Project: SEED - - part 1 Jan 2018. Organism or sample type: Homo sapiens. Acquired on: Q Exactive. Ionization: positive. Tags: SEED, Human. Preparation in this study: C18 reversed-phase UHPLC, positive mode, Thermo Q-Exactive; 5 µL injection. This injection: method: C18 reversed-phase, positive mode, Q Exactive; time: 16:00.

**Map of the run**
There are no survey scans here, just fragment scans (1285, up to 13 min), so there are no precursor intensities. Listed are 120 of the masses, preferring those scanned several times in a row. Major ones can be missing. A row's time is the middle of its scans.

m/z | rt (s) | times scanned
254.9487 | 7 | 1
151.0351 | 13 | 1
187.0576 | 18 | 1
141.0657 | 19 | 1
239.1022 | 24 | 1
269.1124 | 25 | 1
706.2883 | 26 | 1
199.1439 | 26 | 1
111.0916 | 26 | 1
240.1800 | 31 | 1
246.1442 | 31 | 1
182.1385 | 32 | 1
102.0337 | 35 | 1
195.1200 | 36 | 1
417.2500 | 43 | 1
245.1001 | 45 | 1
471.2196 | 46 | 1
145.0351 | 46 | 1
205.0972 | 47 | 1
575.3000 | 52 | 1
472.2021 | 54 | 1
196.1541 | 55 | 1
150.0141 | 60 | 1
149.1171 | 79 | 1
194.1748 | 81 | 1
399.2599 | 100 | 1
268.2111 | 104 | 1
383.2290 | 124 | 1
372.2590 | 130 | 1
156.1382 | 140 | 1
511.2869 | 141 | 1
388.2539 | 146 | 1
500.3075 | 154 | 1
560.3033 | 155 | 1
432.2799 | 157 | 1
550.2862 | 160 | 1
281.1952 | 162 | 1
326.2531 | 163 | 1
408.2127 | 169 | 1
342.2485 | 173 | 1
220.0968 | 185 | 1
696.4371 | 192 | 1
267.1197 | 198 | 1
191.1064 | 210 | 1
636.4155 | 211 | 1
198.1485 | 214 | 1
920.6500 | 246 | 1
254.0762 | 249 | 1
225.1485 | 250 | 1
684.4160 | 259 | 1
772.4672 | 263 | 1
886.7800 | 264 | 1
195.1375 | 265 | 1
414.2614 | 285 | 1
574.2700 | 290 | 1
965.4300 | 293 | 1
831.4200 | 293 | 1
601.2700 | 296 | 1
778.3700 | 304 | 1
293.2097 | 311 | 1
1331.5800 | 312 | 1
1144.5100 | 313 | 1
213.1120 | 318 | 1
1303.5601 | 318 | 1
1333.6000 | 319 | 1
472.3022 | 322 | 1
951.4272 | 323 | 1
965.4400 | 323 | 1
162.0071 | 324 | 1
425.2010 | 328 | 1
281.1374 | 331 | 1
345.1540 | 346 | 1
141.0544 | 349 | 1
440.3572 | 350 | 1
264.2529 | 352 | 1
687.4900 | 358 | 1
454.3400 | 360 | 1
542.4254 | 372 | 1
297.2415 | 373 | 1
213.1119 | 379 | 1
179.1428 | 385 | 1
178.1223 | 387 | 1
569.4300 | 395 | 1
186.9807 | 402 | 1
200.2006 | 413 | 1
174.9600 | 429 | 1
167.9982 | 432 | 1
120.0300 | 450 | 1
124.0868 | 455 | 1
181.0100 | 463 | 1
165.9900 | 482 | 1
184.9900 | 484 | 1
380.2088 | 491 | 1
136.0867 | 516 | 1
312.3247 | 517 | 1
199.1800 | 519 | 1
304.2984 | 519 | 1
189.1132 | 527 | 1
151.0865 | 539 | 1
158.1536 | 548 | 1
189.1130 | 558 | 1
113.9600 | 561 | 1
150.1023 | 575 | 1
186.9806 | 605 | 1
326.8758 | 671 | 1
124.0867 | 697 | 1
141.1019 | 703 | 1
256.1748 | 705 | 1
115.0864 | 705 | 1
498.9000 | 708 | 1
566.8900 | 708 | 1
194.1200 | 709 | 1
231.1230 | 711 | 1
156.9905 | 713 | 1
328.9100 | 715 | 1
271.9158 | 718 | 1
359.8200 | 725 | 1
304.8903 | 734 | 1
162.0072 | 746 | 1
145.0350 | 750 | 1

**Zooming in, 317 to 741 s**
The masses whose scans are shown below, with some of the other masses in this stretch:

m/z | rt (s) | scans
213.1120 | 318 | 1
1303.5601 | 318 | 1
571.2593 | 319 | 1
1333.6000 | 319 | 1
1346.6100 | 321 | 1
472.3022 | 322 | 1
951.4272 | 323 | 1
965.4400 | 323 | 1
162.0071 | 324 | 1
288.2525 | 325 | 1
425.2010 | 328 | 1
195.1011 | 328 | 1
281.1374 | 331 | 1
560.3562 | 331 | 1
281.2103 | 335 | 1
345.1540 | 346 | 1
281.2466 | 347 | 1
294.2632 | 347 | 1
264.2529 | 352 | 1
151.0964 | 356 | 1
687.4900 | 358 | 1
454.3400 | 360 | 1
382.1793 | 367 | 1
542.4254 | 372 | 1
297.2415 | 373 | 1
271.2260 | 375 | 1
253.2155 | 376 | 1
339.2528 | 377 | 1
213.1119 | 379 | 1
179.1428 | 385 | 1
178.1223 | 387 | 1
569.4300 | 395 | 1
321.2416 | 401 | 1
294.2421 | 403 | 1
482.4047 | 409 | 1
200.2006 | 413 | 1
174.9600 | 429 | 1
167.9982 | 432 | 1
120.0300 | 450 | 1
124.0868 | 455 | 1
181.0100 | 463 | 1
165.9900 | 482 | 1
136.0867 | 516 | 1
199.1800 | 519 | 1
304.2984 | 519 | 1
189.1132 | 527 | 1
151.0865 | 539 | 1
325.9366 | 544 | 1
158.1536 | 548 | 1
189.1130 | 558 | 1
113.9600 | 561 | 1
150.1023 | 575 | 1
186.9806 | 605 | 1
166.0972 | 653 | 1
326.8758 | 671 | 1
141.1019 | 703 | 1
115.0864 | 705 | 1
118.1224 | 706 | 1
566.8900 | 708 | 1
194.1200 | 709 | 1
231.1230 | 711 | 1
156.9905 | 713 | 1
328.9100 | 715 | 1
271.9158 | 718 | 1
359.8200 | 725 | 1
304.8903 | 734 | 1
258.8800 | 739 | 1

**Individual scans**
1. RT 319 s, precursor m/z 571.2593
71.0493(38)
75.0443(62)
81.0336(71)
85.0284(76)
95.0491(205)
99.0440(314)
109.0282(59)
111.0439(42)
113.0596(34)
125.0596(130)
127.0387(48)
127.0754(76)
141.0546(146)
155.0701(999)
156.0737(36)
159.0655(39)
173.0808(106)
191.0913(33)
Best ion formula, uncertain: C24H43O15+. Confidence 0.82.
Assigned peaks: 173.0808 = C8H13O4+; 155.0701 = C8H11O3+; 141.0546 = C7H9O3+; 127.0754 = C7H11O2+; 127.0387 = C6H7O3+; 125.0596 = C7H9O2+; 111.0439 = C6H7O2+; 109.0282 = C6H5O2+; 99.0440 = C5H7O2+; 95.0491 = C6H7O+; 85.0284 = C4H5O2+; 81.0336 = C5H5O+; 75.0443 = C3H7O2+

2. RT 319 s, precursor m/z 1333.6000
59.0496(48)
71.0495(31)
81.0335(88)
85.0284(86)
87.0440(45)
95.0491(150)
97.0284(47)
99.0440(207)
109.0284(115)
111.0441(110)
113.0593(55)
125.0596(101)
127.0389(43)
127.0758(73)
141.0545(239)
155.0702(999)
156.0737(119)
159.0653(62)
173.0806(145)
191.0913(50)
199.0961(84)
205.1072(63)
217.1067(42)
Low-mass fragments fit 159.0653 C7H11O4+, 155.0702 C8H11O3+, 141.0545 C7H9O3+, 127.0758 C7H11O2+, 125.0596 C7H9O2+, 111.0441 C6H7O2+, 109.0284 C6H5O2+, 99.0440 C5H7O2+, 95.0491 C6H7O+, 85.0284 C4H5O2+, 81.0335 C5H5O+. Formula: undetermined. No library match.

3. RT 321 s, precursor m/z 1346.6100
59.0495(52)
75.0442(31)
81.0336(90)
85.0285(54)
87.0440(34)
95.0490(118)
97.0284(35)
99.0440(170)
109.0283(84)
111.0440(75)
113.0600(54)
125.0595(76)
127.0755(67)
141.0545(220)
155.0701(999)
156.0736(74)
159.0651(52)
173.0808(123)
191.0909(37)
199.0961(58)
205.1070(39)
Low-mass fragments fit 155.0701 C8H11O3+, 141.0545 C7H9O3+, 127.0755 C7H11O2+, 125.0595 C7H9O2+, 113.0600 C6H9O2+, 111.0440 C6H7O2+, 109.0283 C6H5O2+, 99.0440 C5H7O2+, 95.0490 C6H7O+, 85.0285 C4H5O2+, 81.0336 C5H5O+, 59.0495 C3H7O+. Formula: undetermined. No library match.

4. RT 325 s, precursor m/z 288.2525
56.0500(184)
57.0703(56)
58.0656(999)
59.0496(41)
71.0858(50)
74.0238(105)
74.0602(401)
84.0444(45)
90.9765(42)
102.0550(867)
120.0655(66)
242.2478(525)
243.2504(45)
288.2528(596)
Likely formula C16H33NO3 ([M+H]+, ion C16H34NO3+). Confidence 0.95. Class: Carboxylic acids and derivatives.
Assigned peaks: 288.2528 = C16H34NO3+ precursor; 242.2478 = C15H32NO+ (CH2O2 lost); 120.0655 = C4H10NO3+; 102.0550 = C4H8NO2+; 84.0444 = C4H6NO+; 74.0602 = C3H8NO+; 74.0238 = C2H4NO2+; 71.0858 = C5H11+; 59.0496 = C3H7O+; 58.0656 = C3H8N+; 57.0703 = C4H9+; 56.0500 = C3H6N+

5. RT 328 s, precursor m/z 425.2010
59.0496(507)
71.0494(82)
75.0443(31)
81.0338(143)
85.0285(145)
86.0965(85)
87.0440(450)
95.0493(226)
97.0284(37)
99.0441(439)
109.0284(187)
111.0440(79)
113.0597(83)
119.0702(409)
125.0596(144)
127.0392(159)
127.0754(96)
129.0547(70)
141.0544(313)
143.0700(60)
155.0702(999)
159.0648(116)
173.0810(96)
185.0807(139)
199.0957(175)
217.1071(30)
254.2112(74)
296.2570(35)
Best ion formula, uncertain: C18H33O11+. Confidence 0.71.
Assigned peaks: 199.0957 = C10H15O4+; 185.0807 = C9H13O4+; 173.0810 = C8H13O4+; 159.0648 = C7H11O4+; 155.0702 = C8H11O3+; 143.0700 = C7H11O3+; 141.0544 = C7H9O3+; 129.0547 = C6H9O3+; 127.0754 = C7H11O2+; 127.0392 = C6H7O3+; 125.0596 = C7H9O2+; 119.0702 = C5H11O3+; 113.0597 = C6H9O2+; 111.0440 = C6H7O2+; 109.0284 = C6H5O2+; 99.0441 = C5H7O2+; 95.0493 = C6H7O+; 87.0440 = C4H7O2+; 85.0285 = C4H5O2+; 81.0338 = C5H5O+; 71.0494 = C4H7O+; 59.0496 = C3H7O+

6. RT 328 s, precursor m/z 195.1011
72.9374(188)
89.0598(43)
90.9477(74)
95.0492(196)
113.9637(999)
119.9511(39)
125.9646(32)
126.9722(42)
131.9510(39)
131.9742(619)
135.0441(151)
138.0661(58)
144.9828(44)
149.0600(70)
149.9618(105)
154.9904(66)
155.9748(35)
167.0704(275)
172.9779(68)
Likely formula C11H14O3 ([M+H]+, ion C11H15O3+). Some main peaks are unassigned, so the spectrum may be mixed.

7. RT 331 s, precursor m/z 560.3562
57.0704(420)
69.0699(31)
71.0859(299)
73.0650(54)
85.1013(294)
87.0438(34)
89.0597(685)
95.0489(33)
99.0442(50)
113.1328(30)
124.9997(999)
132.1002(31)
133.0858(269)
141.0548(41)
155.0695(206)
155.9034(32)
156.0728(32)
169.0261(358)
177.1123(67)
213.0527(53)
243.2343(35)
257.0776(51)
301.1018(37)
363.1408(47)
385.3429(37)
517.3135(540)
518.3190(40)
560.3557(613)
Low-mass fragments fit 133.0858 C6H13O3+, 99.0442 C5H7O2+, 89.0597 C4H9O2+, 85.1013 C6H13+, 73.0650 C4H9O+, 71.0859 C5H11+, 57.0704 C4H9+. Possible markers: 133.0858 (polyethylene glycol unit), 89.0597 (polyethylene glycol unit). Formula: undetermined. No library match.

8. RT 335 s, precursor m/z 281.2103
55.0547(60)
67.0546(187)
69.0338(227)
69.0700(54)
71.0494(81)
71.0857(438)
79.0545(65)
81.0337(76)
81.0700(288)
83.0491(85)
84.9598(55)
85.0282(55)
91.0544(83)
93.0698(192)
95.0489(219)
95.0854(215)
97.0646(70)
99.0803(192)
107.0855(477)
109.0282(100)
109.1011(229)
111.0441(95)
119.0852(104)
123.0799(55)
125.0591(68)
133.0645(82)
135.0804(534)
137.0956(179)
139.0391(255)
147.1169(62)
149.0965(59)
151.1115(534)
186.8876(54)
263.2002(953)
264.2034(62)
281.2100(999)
Ion formula C17H29O3+; adduct and structure open. Confidence 1.00.
Assigned peaks: 281.2100 = C17H29O3+ precursor; 263.2002 = C17H27O2+ (H2O lost); 151.1115 = C10H15O+; 149.0965 = C10H13O+; 147.1169 = C11H15+; 139.0391 = C7H7O3+; 137.0956 = C9H13O+; 135.0804 = C9H11O+; 133.0645 = C9H9O+; 125.0591 = C7H9O2+; 123.0799 = C8H11O+; 119.0852 = C9H11+; 111.0441 = C6H7O2+; 109.1011 = C8H13+; 109.0282 = C6H5O2+; 107.0855 = C8H11+; 99.0803 = C6H11O+; 97.0646 = C6H9O+; 95.0854 = C7H11+; 95.0489 = C6H7O+; 93.0698 = C7H9+; 91.0544 = C7H7+; 85.0282 = C4H5O2+; 83.0491 = C5H7O+; 81.0700 = C6H9+; 81.0337 = C5H5O+; 79.0545 = C6H7+; 71.0857 = C5H11+; 71.0494 = C4H7O+; 69.0700 = C5H9+; 69.0338 = C4H5O+; 67.0546 = C5H7+; 55.0547 = C4H7+

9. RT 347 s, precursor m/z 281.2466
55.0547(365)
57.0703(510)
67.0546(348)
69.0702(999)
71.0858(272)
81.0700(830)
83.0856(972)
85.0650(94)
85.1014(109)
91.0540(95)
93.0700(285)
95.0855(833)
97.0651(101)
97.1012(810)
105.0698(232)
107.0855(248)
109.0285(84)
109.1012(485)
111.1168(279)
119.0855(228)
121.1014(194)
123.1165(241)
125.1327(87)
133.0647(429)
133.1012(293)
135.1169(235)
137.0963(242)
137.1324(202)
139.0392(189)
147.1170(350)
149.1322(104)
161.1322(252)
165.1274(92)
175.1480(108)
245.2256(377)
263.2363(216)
Ion formula C18H33O2+; adduct and structure open. Confidence 1.00. Class: Fatty Acyls.
Assigned peaks: 263.2363 = C18H31O+ (H2O lost); 245.2256 = C18H29+ (2 H2O lost); 165.1274 = C11H17O+; 149.1322 = C11H17+; 147.1170 = C11H15+; 137.1324 = C10H17+; 137.0963 = C9H13O+; 135.1169 = C10H15+; 133.1012 = C10H13+; 125.1327 = C9H17+; 123.1165 = C9H15+; 121.1014 = C9H13+; 119.0855 = C9H11+; 111.1168 = C8H15+; 109.1012 = C8H13+; 107.0855 = C8H11+; 105.0698 = C8H9+; 97.1012 = C7H13+; 97.0651 = C6H9O+; 95.0855 = C7H11+; 93.0700 = C7H9+; 91.0540 = C7H7+; 85.1014 = C6H13+; 85.0650 = C5H9O+; 83.0856 = C6H11+; 81.0700 = C6H9+; 71.0858 = C5H11+; 69.0702 = C5H9+; 67.0546 = C5H7+; 57.0703 = C4H9+; 55.0547 = C4H7+

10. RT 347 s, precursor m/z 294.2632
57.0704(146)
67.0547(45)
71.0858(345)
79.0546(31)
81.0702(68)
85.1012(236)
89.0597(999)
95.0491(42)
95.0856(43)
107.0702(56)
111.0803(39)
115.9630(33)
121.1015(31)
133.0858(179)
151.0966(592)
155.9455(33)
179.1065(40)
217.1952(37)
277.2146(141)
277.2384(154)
Likely formula C15H32O4 ([M+NH4]+, ion C15H36NO4+). Confidence 0.96. Class: Organooxygen compounds.
Assigned peaks: 151.0966 = C6H15O4+; 107.0702 = C4H11O3+; 95.0856 = C7H11+; 95.0491 = C6H7O+; 85.1012 = C6H13+; 81.0702 = C6H9+; 71.0858 = C5H11+; 67.0547 = C5H7+; 57.0704 = C4H9+
Ranked candidates for C15H32O4 [M+NH4]+: 2-[2-(2-nonoxyethoxy)ethoxy]ethanol, CCCCCCCCCOCCOCCOCCO (0.49); 2-[2-[2-(7-methyloctoxy)ethoxy]ethoxy]ethanol, CC(C)CCCCCCOCCOCCOCCO (0.04); 2-[2-[2-(6-methyloctoxy)ethoxy]ethoxy]ethanol, CCC(C)CCCCCOCCOCCOCCO (0.04); other (0.43)

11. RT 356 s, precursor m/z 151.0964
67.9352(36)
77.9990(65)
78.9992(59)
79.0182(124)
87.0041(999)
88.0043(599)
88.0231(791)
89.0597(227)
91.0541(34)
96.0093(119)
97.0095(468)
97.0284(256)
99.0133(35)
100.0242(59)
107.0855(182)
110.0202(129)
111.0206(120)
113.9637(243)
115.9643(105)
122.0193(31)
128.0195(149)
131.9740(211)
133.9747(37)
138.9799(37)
Ion formula C6H15O4+; adduct and structure open. Some main peaks are unassigned, so the spectrum may be mixed.

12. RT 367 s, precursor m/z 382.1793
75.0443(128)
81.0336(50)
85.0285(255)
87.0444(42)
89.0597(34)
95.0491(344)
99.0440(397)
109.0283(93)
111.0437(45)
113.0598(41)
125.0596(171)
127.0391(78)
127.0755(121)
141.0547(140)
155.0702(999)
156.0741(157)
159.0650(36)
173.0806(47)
Ion formula C16H29O10+; adduct and structure open. The selected precursor is its M+1 isotope peak. Confidence 0.96.

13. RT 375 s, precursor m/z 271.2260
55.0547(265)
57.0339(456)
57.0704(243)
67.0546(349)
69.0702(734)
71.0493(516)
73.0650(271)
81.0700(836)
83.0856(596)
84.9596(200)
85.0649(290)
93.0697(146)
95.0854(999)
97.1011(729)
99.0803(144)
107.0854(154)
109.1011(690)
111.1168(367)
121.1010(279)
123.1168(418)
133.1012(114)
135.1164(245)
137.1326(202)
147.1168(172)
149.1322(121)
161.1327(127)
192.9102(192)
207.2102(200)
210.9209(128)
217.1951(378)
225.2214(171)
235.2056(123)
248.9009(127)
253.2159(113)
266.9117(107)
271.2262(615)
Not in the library, but it fragments like FA 18:2;O offset by -26.0157 = -C2H2. Likely C16H30O3, observed as [M+H]+. Most simply C2H2 fewer, position undetermined. The link is tentative.
Assigned peaks: 271.2262 = C16H31O3+ precursor; 253.2159 = C16H29O2+ (H2O lost); 235.2056 = C16H27O+ (2 H2O lost); 217.1951 = C16H25+ (3 H2O lost); 149.1322 = C11H17+; 147.1168 = C11H15+; 137.1326 = C10H17+; 135.1164 = C10H15+; 133.1012 = C10H13+; 123.1168 = C9H15+; 121.1010 = C9H13+; 111.1168 = C8H15+; 109.1011 = C8H13+; 107.0854 = C8H11+; 99.0803 = C6H11O+; 97.1011 = C7H13+; 95.0854 = C7H11+; 93.0697 = C7H9+; 85.0649 = C5H9O+; 83.0856 = C6H11+; 81.0700 = C6H9+; 73.0650 = C4H9O+; 71.0493 = C4H7O+; 69.0702 = C5H9+; 67.0546 = C5H7+; 57.0704 = C4H9+; 57.0339 = C3H5O+; 55.0547 = C4H7+

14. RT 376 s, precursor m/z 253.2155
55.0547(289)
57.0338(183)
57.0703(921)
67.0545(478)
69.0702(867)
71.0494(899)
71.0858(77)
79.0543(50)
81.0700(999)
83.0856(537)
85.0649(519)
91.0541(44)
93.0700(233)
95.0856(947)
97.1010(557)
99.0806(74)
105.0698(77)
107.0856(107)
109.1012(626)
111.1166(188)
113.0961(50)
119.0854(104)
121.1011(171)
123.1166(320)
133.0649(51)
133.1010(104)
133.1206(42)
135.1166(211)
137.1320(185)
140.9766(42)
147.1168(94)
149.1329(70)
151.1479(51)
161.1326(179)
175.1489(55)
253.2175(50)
Appears at about the same time as scan 13, and together they fit one molecule, C16H30O3, as [M+H]+ there and [M+H-H2O]+ here. The ion is then C16H29O2+.
Assigned peaks: 253.2175 = C16H29O2+ precursor; 175.1489 = C13H19+; 151.1479 = C11H19+; 149.1329 = C11H17+; 137.1320 = C10H17+; 135.1166 = C10H15+; 133.1010 = C10H13+; 123.1166 = C9H15+; 121.1011 = C9H13+; 119.0854 = C9H11+; 113.0961 = C7H13O+; 111.1166 = C8H15+; 109.1012 = C8H13+; 107.0856 = C8H11+; 105.0698 = C8H9+; 99.0806 = C6H11O+; 97.1010 = C7H13+; 95.0856 = C7H11+; 93.0700 = C7H9+; 91.0541 = C7H7+; 85.0649 = C5H9O+; 83.0856 = C6H11+; 81.0700 = C6H9+; 79.0543 = C6H7+; 71.0858 = C5H11+; 71.0494 = C4H7O+; 69.0702 = C5H9+; 67.0545 = C5H7+; 57.0703 = C4H9+; 57.0338 = C3H5O+; 55.0547 = C4H7+

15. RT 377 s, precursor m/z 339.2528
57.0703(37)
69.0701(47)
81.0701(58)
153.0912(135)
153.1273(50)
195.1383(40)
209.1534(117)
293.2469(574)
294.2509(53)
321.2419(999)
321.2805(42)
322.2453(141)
Likely formula C20H34O4 ([M+H]+, ion C20H35O4+). Confidence 0.98.
Assigned peaks: 321.2419 = C20H33O3+ (H2O lost); 293.2469 = C19H33O2+ (CH2O2 lost); 209.1534 = C13H21O2+; 153.1273 = C10H17O+; 153.0912 = C9H13O2+; 81.0701 = C6H9+; 69.0701 = C5H9+

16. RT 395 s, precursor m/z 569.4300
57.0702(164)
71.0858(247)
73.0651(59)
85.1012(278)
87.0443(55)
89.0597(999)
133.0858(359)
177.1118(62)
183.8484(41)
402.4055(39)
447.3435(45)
Low-mass fragments fit 133.0858 C6H13O3+, 89.0597 C4H9O2+, 87.0443 C4H7O2+, 85.1012 C6H13+, 73.0651 C4H9O+, 71.0858 C5H11+, 57.0702 C4H9+. Possible markers: 133.0858 (polyethylene glycol unit), 89.0597 (polyethylene glycol unit). Formula: undetermined. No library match.

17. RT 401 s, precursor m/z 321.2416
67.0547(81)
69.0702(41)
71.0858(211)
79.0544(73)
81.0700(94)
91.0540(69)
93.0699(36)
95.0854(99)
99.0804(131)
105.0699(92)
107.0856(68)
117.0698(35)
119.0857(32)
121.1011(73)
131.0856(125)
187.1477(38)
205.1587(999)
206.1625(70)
Level 3: related to the [M+H]+ ion of 3,7,11,15-tetramethylhexadeca-1,6,10,14-tetraene-3,5,9-triol, C=CC(C)(O)CC(O)C=C(C)CC(O)C=C(C)CCC=C(C)C, with -H2 (-2.0157 Da). So [M+H]+ of C20H32O3. The link is tentative.
Assigned peaks: 205.1587 = C14H21O+; 187.1477 = C14H19+; 131.0856 = C10H11+; 121.1011 = C9H13+; 119.0857 = C9H11+; 117.0698 = C9H9+; 107.0856 = C8H11+; 105.0699 = C8H9+; 99.0804 = C6H11O+; 95.0854 = C7H11+; 93.0699 = C7H9+; 91.0540 = C7H7+; 81.0700 = C6H9+; 79.0544 = C6H7+; 71.0858 = C5H11+; 69.0702 = C5H9+; 67.0547 = C5H7+

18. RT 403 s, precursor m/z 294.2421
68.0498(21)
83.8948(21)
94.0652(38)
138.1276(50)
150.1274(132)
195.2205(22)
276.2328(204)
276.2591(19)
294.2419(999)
Likely formula C18H31NO2 ([M+H]+, ion C18H32NO2+). Confidence 0.95.
Assigned peaks: 294.2419 = C18H32NO2+ precursor; 276.2328 = C18H30NO+ (H2O lost); 150.1274 = C10H16N+; 138.1276 = C9H16N+; 94.0652 = C6H8N+; 68.0498 = C4H6N+

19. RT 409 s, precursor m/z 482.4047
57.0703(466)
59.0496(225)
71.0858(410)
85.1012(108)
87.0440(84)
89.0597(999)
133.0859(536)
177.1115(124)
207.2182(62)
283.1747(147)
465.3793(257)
Likely formula C25H52O7 ([M+NH4]+, ion C25H56NO7+). Confidence 0.97. Class: Organooxygen compounds.
Assigned peaks: 465.3793 = C25H53O7+ (NH3 lost); 283.1747 = C12H27O7+; 87.0440 = C4H7O2+; 85.1012 = C6H13+; 71.0858 = C5H11+; 59.0496 = C3H7O+; 57.0703 = C4H9+

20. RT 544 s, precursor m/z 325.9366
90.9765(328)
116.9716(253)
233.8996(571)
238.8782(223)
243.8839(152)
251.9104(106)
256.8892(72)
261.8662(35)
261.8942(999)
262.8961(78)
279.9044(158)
Reads as inorganic or metal-containing ion. Confidence 0.80.

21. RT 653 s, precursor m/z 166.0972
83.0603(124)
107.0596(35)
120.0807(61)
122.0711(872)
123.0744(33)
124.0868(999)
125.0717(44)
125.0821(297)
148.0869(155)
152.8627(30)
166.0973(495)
Likely formula C8H11N3O ([M+H]+, ion C8H12N3O+). Confidence 0.89.
Assigned peaks: 166.0973 = C8H12N3O+ precursor; 148.0869 = C8H10N3+ (H2O lost); 125.0717 = C6H9N2O+ (C2H3N lost); 124.0868 = C6H10N3+ (C2H2O lost); 122.0711 = C6H8N3+ (C2H4O lost); 83.0603 = C4H7N2+ (C4H5NO lost)
Ranked candidates for C8H11N3O [M+H]+: N-[(2-methylpyrimidin-4-yl)methyl]acetamide, CC(=O)NCc1ccnc(C)n1 (0.05); CC(=O)Cc1cnc(C)nc1N (in silico) (0.05); Cc1ncc(CCC=O)c(N)n1 (in silico) (0.03); other (0.87)

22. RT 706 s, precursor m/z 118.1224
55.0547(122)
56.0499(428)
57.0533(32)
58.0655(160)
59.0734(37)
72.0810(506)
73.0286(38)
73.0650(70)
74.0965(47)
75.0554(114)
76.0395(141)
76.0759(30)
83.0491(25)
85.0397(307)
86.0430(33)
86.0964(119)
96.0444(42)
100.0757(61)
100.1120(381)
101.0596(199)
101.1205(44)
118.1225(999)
Best ion formula, uncertain: C6H16NO+. Confidence 0.51.
Assigned peaks: 118.1225 = C6H16NO+ precursor; 100.1120 = C6H14N+ (H2O lost); 86.0964 = C5H12N+ (CH4O lost); 76.0759 = C3H10NO+ (C3H6 lost); 74.0965 = C4H12N+ (C2H4O lost); 73.0650 = C4H9O+ (C2H7N lost); 72.0810 = C4H10N+ (C2H6O lost); 58.0655 = C3H8N+ (C3H8O lost); 56.0499 = C3H6N+; 55.0547 = C4H7+
Ranked candidates for C6H15NO [M+H]+: hexyl(oxido)azanium, CCCCCC[NH2+][O-] (0.06); N-propylpropan-1-amine oxide, CCC[NH+]([O-])CCC (0.05); other (0.89)

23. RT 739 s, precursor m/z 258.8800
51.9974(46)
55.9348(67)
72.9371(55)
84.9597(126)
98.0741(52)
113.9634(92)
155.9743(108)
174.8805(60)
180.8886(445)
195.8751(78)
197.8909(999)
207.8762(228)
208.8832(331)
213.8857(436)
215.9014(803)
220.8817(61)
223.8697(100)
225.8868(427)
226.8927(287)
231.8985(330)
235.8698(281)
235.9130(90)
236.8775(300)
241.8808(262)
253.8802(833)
Reads as inorganic or metal-containing ion. Confidence 0.80.

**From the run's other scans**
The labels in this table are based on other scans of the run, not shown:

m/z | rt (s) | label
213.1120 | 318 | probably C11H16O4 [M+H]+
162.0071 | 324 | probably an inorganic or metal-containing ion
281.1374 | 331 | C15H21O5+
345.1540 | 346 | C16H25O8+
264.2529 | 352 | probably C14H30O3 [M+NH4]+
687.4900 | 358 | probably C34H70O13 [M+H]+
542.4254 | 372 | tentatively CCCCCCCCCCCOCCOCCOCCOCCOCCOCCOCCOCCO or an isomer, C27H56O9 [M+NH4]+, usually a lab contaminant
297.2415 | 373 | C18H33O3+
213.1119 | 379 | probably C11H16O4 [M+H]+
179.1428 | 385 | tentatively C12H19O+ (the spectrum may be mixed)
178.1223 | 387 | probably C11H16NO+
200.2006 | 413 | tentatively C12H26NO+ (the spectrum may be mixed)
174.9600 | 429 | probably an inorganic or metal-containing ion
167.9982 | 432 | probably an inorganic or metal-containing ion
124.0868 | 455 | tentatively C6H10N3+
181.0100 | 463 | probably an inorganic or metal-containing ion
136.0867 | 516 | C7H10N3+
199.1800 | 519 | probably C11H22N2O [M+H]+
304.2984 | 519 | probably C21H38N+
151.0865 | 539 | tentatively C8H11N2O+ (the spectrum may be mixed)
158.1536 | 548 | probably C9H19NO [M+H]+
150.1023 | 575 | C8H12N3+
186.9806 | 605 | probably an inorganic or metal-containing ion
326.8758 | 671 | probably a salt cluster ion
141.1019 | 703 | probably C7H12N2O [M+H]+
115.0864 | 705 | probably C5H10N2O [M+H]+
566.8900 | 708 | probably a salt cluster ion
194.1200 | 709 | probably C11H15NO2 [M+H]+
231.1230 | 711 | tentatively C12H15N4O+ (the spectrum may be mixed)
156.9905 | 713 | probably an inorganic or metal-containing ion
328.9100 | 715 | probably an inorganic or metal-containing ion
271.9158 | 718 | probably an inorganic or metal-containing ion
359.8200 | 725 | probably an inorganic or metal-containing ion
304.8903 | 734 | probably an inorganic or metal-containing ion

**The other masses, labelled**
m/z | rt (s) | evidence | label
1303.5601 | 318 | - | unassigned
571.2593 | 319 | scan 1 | tentatively C24H43O15+
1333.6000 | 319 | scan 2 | unassigned
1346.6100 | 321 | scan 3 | unassigned
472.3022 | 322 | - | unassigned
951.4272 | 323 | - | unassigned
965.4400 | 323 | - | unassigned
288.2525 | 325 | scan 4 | probably C16H33NO3 [M+H]+
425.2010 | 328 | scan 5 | tentatively C18H33O11+
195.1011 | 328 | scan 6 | probably C11H14O3 [M+H]+ (the spectrum may be mixed)
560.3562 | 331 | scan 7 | unassigned
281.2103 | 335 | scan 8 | C17H29O3+
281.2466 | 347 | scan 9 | C18H33O2+
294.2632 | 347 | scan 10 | probably C15H32O4 [M+NH4]+
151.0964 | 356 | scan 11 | probably C6H15O4+ (the spectrum may be mixed)
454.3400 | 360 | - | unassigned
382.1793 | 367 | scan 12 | perhaps an isotope peak of C16H29O10+
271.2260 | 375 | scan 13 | probably C16H30O3 [M+H]+
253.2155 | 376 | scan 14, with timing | probably [M+H-H2O]+ of the molecule that gives 271.2260 (C16H30O3)
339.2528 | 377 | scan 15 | probably C20H34O4 [M+H]+
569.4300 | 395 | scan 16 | unassigned
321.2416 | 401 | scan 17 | probably C20H32O3 [M+H]+
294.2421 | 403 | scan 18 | probably C18H31NO2 [M+H]+
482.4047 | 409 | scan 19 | probably C25H52O7 [M+NH4]+
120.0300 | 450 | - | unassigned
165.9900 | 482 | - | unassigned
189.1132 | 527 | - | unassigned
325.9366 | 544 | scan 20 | probably an inorganic or metal-containing ion
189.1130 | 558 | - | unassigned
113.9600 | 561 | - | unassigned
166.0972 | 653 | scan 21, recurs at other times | probably C8H11N3O [M+H]+ (perhaps background, or a peak's tail)
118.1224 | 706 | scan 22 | tentatively C6H16NO+
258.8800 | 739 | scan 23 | probably an inorganic or metal-containing ion

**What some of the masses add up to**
- At 375 s, 2 masses probably come from one molecule, C16H30O3: 271.2260 [M+H]+ and 253.2155 [M+H-H2O]+.